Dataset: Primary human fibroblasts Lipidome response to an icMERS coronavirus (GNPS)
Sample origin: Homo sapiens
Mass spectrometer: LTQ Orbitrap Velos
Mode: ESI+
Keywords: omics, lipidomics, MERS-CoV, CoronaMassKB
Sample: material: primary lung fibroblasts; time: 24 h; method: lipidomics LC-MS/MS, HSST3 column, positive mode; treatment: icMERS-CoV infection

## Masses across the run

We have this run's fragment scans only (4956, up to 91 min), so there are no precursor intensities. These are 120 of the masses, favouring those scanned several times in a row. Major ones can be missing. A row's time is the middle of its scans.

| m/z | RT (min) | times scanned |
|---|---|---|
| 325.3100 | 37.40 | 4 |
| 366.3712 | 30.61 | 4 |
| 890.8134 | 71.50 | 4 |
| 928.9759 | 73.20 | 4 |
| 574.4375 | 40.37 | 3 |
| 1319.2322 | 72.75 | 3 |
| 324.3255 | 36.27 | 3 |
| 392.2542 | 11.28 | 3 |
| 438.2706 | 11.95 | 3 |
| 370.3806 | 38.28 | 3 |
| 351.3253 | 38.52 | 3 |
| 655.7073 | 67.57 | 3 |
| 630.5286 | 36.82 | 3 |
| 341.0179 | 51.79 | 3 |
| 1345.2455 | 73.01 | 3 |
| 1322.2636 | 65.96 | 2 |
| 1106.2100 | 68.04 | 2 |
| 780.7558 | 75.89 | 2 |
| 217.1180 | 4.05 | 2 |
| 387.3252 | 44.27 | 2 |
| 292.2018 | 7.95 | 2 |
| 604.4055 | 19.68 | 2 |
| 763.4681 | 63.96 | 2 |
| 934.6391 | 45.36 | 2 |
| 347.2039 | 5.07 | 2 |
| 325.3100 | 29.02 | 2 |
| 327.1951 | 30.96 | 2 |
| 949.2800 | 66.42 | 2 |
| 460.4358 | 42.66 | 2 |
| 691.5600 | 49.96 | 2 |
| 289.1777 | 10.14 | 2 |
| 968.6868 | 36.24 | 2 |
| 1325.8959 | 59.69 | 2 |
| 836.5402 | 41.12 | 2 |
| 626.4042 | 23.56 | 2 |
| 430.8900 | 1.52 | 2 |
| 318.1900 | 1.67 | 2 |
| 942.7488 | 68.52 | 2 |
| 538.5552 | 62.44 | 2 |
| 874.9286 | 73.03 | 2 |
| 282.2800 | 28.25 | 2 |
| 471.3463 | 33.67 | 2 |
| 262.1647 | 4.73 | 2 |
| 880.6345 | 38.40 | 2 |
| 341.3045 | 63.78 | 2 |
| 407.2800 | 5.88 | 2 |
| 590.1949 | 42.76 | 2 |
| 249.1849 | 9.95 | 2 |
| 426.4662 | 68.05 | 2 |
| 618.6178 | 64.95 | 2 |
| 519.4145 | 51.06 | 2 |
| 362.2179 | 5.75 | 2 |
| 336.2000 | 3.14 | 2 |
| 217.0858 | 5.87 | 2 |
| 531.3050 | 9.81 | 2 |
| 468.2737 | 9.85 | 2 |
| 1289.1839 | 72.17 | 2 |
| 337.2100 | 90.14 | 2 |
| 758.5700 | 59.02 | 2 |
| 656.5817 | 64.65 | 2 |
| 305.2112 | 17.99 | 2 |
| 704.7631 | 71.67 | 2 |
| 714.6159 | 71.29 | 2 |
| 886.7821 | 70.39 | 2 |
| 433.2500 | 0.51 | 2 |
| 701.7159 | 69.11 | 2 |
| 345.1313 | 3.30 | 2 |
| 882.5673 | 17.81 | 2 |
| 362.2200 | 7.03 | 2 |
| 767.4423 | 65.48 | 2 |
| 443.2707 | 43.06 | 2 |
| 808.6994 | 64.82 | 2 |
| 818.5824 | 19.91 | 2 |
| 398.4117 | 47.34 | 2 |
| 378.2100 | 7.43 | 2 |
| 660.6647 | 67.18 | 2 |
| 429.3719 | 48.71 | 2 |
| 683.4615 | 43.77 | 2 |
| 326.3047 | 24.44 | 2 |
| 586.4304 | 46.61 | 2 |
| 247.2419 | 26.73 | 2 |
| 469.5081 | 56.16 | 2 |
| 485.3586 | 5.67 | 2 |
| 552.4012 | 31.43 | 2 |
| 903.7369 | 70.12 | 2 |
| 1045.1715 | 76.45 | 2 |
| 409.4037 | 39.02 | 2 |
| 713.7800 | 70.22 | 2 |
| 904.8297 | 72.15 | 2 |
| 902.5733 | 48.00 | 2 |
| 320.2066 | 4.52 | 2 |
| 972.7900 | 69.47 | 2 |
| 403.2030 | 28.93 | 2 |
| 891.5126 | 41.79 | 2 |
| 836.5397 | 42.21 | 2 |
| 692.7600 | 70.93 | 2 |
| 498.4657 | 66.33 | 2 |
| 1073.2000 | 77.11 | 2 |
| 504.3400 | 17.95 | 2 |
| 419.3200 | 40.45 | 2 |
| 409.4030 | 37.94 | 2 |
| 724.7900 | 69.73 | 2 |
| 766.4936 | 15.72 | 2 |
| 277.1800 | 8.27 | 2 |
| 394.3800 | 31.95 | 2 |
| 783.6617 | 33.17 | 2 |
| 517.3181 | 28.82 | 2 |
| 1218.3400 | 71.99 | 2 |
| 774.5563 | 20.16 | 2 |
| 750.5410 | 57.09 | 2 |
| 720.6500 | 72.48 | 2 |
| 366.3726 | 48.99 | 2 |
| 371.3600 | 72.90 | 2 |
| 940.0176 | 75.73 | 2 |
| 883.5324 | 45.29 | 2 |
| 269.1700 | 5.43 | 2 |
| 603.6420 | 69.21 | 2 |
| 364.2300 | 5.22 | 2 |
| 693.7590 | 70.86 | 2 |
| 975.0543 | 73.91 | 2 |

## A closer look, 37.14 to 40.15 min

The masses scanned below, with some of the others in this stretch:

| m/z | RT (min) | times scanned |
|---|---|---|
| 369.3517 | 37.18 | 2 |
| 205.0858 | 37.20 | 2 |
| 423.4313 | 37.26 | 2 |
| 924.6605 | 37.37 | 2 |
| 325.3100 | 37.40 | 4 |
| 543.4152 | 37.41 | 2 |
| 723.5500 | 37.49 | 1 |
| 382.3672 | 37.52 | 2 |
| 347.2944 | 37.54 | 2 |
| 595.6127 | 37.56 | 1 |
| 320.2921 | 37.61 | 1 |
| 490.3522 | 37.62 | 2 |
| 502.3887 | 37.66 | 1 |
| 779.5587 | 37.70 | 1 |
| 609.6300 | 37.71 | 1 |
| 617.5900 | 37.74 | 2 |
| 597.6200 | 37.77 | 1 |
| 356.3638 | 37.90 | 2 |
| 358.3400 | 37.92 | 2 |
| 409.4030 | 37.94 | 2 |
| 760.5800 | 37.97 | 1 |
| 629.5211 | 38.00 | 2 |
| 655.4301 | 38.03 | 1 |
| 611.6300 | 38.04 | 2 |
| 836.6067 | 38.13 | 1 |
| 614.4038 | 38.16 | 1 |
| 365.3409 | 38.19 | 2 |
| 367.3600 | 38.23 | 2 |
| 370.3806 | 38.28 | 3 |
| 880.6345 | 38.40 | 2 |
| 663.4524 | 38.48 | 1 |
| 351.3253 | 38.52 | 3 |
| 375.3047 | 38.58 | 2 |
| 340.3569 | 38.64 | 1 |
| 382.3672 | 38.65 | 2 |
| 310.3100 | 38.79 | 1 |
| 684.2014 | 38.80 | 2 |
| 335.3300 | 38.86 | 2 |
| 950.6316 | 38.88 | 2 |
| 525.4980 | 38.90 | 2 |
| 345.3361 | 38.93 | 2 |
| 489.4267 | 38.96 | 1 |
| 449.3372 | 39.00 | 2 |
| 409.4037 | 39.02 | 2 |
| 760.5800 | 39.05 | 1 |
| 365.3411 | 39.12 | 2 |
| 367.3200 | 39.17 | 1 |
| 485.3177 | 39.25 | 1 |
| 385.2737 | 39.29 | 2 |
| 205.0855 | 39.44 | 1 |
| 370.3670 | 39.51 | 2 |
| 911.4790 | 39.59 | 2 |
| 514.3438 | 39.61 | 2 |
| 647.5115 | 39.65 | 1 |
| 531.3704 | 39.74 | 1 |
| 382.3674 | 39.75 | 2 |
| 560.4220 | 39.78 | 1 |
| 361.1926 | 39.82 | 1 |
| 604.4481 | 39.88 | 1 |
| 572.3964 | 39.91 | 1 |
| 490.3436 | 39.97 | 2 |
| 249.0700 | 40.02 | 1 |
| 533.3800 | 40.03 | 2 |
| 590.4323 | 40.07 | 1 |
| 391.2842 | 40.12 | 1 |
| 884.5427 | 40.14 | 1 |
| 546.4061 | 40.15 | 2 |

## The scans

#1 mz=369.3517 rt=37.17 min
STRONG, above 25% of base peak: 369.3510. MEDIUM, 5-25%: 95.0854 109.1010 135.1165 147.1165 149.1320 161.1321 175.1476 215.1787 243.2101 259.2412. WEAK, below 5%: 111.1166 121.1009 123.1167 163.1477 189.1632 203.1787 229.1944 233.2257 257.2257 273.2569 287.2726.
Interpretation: Composition C27H45+; not identified further. Estimated probability 1.00. Class: Steroids and steroid derivatives.
Peak assignments:
95.0854 C7H11+
109.1010 C8H13+
111.1166 C8H15+
121.1009 C9H13+
123.1167 C9H15+
135.1165 C10H15+
147.1165 C11H15+
149.1320 C11H17+
161.1321 C12H17+
163.1477 C12H19+
175.1476 C13H19+ (loss of C14H26)
189.1632 C14H21+ (loss of C13H24)
203.1787 C15H23+ (loss of C12H22)
215.1787 C16H23+ (loss of C11H22)
229.1944 C17H25+ (loss of C10H20)
233.2257 C17H29+ (loss of C10H16)
243.2101 C18H27+ (loss of C9H18)
257.2257 C19H29+ (loss of C8H16)
259.2412 C19H31+ (loss of C8H14)
273.2569 C20H33+ (loss of C7H12)
287.2726 C21H35+ (loss of C6H10)
369.3510 precursor

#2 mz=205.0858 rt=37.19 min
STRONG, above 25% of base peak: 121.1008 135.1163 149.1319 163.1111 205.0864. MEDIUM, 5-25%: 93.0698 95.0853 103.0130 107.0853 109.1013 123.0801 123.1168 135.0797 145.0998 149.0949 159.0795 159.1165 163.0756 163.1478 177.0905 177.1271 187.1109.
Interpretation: Composition C12H13O3+; not identified further. A better scan would help confirm this.

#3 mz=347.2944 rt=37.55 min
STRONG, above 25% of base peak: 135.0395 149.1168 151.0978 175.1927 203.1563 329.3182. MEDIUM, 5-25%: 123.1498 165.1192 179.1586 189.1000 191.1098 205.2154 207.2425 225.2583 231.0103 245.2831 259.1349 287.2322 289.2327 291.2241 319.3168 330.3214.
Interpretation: Composition C23H39O2+; not identified further. A better scan would help confirm this. Some main peaks are unassigned, so the spectrum may be mixed.

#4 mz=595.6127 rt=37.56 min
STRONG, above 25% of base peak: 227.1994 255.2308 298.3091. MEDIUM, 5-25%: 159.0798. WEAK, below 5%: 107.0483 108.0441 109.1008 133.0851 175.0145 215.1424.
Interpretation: Composition C38H79N2O2+; not identified further. Estimated probability 0.94.
Peak assignments:
227.1994 C14H27O2+
255.2308 C16H31O2+
298.3091 C19H40NO+

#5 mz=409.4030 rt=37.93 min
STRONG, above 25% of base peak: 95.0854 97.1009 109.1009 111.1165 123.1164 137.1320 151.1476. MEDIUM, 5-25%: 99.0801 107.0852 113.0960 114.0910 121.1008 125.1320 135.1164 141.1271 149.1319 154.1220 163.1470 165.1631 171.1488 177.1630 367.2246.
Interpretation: Likely formula C27H52O2 ([M+H]+, ion C27H53O2+). Estimated probability 0.93.
Peak assignments:
95.0854 C7H11+
97.1009 C7H13+
99.0801 C6H11O+
107.0852 C8H11+
109.1009 C8H13+
111.1165 C8H15+
113.0960 C7H13O+
121.1008 C9H13+
123.1164 C9H15+
125.1320 C9H17+
135.1164 C10H15+
137.1320 C10H17+
141.1271 C9H17O+
149.1319 C11H17+
151.1476 C11H19+
163.1470 C12H19+
165.1631 C12H21+
177.1630 C13H21+

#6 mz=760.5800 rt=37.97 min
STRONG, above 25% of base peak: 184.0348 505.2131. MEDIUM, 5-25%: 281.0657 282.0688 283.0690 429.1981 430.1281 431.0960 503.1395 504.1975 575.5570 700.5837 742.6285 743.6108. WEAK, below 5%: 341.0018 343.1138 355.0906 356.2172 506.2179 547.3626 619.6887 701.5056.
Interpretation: Best ion formula, uncertain: C42H83NO8P+. A better scan would help confirm this.

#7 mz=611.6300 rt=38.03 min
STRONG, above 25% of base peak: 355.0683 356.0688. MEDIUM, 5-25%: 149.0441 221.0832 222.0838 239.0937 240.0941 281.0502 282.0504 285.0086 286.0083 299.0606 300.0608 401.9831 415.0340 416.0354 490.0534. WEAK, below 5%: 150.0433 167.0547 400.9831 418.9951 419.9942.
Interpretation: Likely siloxane background ion. Estimated probability 0.95.

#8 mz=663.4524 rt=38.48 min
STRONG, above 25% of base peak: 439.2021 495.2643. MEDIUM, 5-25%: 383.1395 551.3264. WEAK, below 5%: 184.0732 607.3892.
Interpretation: Likely Tris(2,4-di-tert-butylphenyl)phosphate, CC(C)(C)c1ccc(OP(=O)(Oc2ccc(C(C)(C)C)cc2C(C)(C)C)Oc2ccc(C(C)(C)C)cc2C(C)(C)C)c(C(C)(C)C)c1 or a close isomer (C42H63O4P, [M+H]+). Estimated probability 0.83. Class: Organic phosphoric acids and derivatives.
Candidates for C42H63O4P [M+H]+, with the chance of each:
Tris(2,4-di-tert-butylphenyl)phosphate, CC(C)(C)c1ccc(OP(=O)(Oc2ccc(C(C)(C)C)cc2C(C)(C)C)Oc2ccc(C(C)(C)C)cc2C(C)(C)C)c(C(C)(C)C)c1 (0.43)
tris(3,5-ditert-butylphenyl) phosphate, CC(C)(C)c1cc(OP(=O)(Oc2cc(C(C)(C)C)cc(C(C)(C)C)c2)Oc2cc(C(C)(C)C)cc(C(C)(C)C)c2)cc(C(C)(C)C)c1 (0.03)
not listed (0.54)
Peak assignments:
383.1395 C22H24O4P+
439.2021 C26H32O4P+
495.2643 C30H40O4P+ (loss of C12H24)
551.3264 C34H48O4P+ (loss of C8H16)

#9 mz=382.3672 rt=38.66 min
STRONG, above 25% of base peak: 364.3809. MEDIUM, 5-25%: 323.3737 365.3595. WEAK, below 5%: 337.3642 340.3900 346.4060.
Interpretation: Best ion formula, uncertain: C24H48NO2+. A better scan would help confirm this. Some main peaks are unassigned, so the spectrum may be mixed.

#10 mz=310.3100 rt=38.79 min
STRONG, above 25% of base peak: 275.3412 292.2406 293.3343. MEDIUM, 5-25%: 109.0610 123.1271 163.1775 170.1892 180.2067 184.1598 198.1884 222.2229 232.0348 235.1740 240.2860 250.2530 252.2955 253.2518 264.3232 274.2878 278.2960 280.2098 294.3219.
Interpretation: Best ion formula, uncertain: C20H40NO+. A better scan would help confirm this.

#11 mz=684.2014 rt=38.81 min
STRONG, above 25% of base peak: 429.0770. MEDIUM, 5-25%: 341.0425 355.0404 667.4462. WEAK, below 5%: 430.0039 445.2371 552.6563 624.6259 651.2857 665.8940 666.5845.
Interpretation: Likely siloxane background ion. A better scan would help confirm this. Estimated probability 0.93.

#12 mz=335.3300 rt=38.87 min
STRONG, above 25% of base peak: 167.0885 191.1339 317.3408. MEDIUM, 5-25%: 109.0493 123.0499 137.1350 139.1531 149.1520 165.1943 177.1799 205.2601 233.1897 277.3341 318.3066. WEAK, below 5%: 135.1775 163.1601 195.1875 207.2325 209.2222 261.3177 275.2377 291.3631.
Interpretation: Composition C23H43O+; not identified further. A better scan would help confirm this. Some main peaks are unassigned, so the spectrum may be mixed.

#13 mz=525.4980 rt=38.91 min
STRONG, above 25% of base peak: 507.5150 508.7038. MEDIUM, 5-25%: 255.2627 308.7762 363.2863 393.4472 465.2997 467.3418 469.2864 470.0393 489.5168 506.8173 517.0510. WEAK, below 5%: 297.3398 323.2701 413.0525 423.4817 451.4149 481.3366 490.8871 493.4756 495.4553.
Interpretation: Best ion formula, uncertain: C32H65N2O3+. A better scan would help confirm this.

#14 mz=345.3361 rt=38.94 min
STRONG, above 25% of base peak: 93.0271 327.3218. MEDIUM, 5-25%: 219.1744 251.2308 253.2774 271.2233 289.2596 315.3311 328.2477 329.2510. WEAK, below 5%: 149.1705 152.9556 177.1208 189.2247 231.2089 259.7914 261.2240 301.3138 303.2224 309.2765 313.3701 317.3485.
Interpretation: Best ion formula, uncertain: C21H45O3+.

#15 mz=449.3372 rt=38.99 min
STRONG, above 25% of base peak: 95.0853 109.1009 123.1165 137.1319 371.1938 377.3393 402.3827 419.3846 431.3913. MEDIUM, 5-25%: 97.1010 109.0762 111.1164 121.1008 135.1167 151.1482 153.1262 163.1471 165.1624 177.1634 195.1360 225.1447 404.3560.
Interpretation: Fragments with one fitting formula: 163.1471 C12H19+, 151.1482 C11H19+, 137.1319 C10H17+, 135.1167 C10H15+, 123.1165 C9H15+, 121.1008 C9H13+, 111.1164 C8H15+, 109.1009 C8H13+, 109.0762 C6H9N2+, 97.1010 C7H13+, 95.0853 C7H11+. No formula scored well. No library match.

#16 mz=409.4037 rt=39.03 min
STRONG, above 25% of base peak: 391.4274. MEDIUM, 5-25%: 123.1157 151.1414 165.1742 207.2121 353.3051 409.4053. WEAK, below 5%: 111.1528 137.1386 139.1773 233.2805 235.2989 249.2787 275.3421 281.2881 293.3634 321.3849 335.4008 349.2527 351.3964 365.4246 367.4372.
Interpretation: Composition C27H53O2+; not identified further. A better scan would help confirm this. Some main peaks are unassigned, so the spectrum may be mixed.

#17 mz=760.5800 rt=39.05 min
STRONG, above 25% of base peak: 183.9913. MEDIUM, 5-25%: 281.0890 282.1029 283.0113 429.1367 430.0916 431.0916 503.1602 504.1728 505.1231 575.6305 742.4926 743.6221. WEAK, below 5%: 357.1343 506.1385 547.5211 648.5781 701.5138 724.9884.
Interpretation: Best ion formula, uncertain: C42H83NO8P+. A better scan would help confirm this.

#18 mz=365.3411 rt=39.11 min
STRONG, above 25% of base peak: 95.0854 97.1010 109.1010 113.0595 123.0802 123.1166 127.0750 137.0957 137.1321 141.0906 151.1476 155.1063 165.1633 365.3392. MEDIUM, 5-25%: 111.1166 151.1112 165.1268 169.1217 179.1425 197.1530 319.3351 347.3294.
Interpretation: Composition C24H45O2+; not identified further. Estimated probability 0.96.
Peak assignments:
95.0854 C7H11+
97.1010 C7H13+
109.1010 C8H13+
111.1166 C8H15+
113.0595 C6H9O2+
123.0802 C8H11O+
123.1166 C9H15+
127.0750 C7H11O2+
137.0957 C9H13O+
137.1321 C10H17+
141.0906 C8H13O2+
151.1112 C10H15O+
151.1476 C11H19+
155.1063 C9H15O2+
165.1268 C11H17O+
165.1633 C12H21+
169.1217 C10H17O2+ (loss of C14H28)
179.1425 C12H19O+ (loss of C12H26O)
197.1530 C12H21O2+ (loss of C12H24)
319.3351 C23H43+ (loss of CH2O2)
347.3294 C24H43O+ (loss of H2O)
365.3392 precursor

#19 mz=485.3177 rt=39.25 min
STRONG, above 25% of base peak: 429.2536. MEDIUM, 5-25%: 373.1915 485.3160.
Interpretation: Best ion formula, uncertain: C30H46O3P+. Estimated probability 0.60.
Peak assignments:
373.1915 C22H30O3P+ (loss of C8H16)
429.2536 C26H38O3P+ (loss of C4H8)
485.3160 precursor

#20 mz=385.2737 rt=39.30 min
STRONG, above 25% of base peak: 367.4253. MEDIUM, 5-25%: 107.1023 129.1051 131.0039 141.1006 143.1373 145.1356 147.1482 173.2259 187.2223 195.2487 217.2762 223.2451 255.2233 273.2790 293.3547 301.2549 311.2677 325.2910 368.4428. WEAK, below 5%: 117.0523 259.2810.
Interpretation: Best ion formula, uncertain: C25H37O3+. A better scan would help confirm this.

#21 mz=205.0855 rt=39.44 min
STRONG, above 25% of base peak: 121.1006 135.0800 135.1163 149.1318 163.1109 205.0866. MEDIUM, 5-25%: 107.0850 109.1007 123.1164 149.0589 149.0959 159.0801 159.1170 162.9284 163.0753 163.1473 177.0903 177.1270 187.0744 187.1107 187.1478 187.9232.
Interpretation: Composition C12H13O3+; not identified further.

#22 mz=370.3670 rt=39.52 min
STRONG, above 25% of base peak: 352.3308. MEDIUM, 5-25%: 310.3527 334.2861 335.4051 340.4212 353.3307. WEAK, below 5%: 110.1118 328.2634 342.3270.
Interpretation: Composition C23H48NO2+; not identified further. A better scan would help confirm this. Estimated probability 0.95.

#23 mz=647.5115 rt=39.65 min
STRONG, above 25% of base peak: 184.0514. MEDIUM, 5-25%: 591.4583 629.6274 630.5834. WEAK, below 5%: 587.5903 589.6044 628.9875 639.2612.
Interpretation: A weak lead: SM 30:1;O2, C35H71N2O6P, [M+H]+. A better scan would help confirm this. Estimated probability 0.68.

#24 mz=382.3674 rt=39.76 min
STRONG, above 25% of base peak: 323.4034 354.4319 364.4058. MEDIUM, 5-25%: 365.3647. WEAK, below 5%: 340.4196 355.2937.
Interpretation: Best ion formula, uncertain: C24H48NO2+. Some main peaks are unassigned, so the spectrum may be mixed.

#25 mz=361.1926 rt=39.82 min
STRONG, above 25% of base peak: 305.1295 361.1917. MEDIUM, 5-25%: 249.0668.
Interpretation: Likely formula C21H29O3P ([M+H]+, ion C21H30O3P+). Estimated probability 0.70.
Candidates for C21H29O3P [M+H]+, with the chance of each:
CC(C)(C)c1ccc(OP(C)(=O)Oc2ccc(C(C)(C)C)cc2)cc1 (0.20)
CC(C)(C)c1ccccc1OP(C)(=O)Oc1ccccc1C(C)(C)C (in silico) (0.04)
not listed (0.76)
Peak assignments:
249.0668 C13H14O3P+ (loss of C8H16)
305.1295 C17H22O3P+ (loss of C4H8)
361.1917 precursor

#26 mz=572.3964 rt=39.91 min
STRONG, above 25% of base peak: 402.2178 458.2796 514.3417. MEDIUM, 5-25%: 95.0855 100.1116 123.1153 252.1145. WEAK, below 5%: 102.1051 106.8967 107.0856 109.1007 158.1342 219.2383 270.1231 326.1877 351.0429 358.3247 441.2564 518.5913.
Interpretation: Fragments with one fitting formula: 100.1116 C6H14N+, 95.0855 C7H11+. No formula scored well. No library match.

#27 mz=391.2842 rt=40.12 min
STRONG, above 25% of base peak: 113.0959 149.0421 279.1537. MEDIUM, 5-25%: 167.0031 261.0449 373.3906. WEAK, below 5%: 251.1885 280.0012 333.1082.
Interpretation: Best ion formula, uncertain: C24H39O4+. Some main peaks are unassigned, so the spectrum may be mixed.

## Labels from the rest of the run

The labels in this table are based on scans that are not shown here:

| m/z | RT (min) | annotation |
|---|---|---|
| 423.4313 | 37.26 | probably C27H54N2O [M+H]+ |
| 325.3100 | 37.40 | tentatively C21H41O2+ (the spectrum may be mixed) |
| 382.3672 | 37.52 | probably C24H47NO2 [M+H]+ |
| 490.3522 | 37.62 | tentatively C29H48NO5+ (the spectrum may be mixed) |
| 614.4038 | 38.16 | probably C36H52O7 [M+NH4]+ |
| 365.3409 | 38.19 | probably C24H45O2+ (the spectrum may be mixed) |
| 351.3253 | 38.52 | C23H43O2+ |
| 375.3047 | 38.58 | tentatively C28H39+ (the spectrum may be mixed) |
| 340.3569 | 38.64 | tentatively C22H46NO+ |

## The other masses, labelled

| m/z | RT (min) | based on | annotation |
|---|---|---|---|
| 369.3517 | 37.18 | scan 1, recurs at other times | C27H45+ (perhaps background, or a peak's tail) |
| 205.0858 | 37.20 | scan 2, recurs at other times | probably C12H13O3+ (perhaps background, or a peak's tail) |
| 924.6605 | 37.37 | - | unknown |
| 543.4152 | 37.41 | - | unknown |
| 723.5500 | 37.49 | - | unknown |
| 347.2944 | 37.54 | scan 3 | probably C23H39O2+ (the spectrum may be mixed) |
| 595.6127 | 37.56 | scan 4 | C38H79N2O2+ |
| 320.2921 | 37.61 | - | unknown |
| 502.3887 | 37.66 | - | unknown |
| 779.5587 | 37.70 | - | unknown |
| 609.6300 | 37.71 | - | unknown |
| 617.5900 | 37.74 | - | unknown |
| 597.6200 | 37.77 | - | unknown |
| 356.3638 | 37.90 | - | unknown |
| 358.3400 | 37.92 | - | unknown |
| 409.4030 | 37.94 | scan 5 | probably C27H52O2 [M+H]+ |
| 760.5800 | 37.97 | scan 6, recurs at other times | tentatively C42H83NO8P+ (perhaps background, or a peak's tail) |
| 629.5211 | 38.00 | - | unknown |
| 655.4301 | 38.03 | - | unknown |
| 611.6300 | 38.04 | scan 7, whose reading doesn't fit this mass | unknown |
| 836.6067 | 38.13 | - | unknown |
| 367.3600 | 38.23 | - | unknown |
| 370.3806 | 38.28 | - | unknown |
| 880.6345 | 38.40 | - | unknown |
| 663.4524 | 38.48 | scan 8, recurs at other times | likely Tris(2,4-di-tert-butylphenyl)phosphate or an isomer, C42H63O4P [M+H]+, usually a lab contaminant (perhaps background, or a peak's tail) |
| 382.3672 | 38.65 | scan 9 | tentatively C24H48NO2+ (the spectrum may be mixed) |
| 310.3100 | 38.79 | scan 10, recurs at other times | tentatively C20H40NO+ (perhaps background, or a peak's tail) |
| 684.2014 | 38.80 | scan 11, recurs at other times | probably a siloxane background ion (perhaps background, or a peak's tail) |
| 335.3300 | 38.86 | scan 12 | probably C23H43O+ (the spectrum may be mixed) |
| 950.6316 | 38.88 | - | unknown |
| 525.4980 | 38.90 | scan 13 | tentatively C32H65N2O3+ |
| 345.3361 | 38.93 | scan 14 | tentatively C21H45O3+ |
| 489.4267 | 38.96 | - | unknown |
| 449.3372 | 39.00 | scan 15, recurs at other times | unknown (perhaps background, or a peak's tail) |
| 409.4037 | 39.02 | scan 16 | probably C27H53O2+ (the spectrum may be mixed) |
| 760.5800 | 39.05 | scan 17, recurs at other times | tentatively C42H83NO8P+ (perhaps background, or a peak's tail) |
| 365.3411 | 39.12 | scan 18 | C24H45O2+ |
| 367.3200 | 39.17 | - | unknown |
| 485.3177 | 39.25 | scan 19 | tentatively C30H46O3P+ |
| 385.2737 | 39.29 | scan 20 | tentatively C25H37O3+ |
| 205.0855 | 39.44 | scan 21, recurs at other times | probably C12H13O3+ (perhaps background, or a peak's tail) |
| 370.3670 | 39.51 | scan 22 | probably C23H48NO2+ |
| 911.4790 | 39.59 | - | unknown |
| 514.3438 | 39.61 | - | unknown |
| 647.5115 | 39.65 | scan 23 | tentatively SM 30:1;O2, C35H71N2O6P [M+H]+ |
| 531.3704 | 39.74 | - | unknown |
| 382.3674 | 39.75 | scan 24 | tentatively C24H48NO2+ (the spectrum may be mixed) |
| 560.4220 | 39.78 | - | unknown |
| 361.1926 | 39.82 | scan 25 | probably C21H29O3P [M+H]+ |
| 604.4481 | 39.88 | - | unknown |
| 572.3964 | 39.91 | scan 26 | unknown |
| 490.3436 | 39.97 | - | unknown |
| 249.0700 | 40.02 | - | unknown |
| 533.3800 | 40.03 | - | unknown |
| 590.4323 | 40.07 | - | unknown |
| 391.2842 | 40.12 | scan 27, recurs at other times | tentatively C24H39O4+ (the spectrum may be mixed) (perhaps background, or a peak's tail) |
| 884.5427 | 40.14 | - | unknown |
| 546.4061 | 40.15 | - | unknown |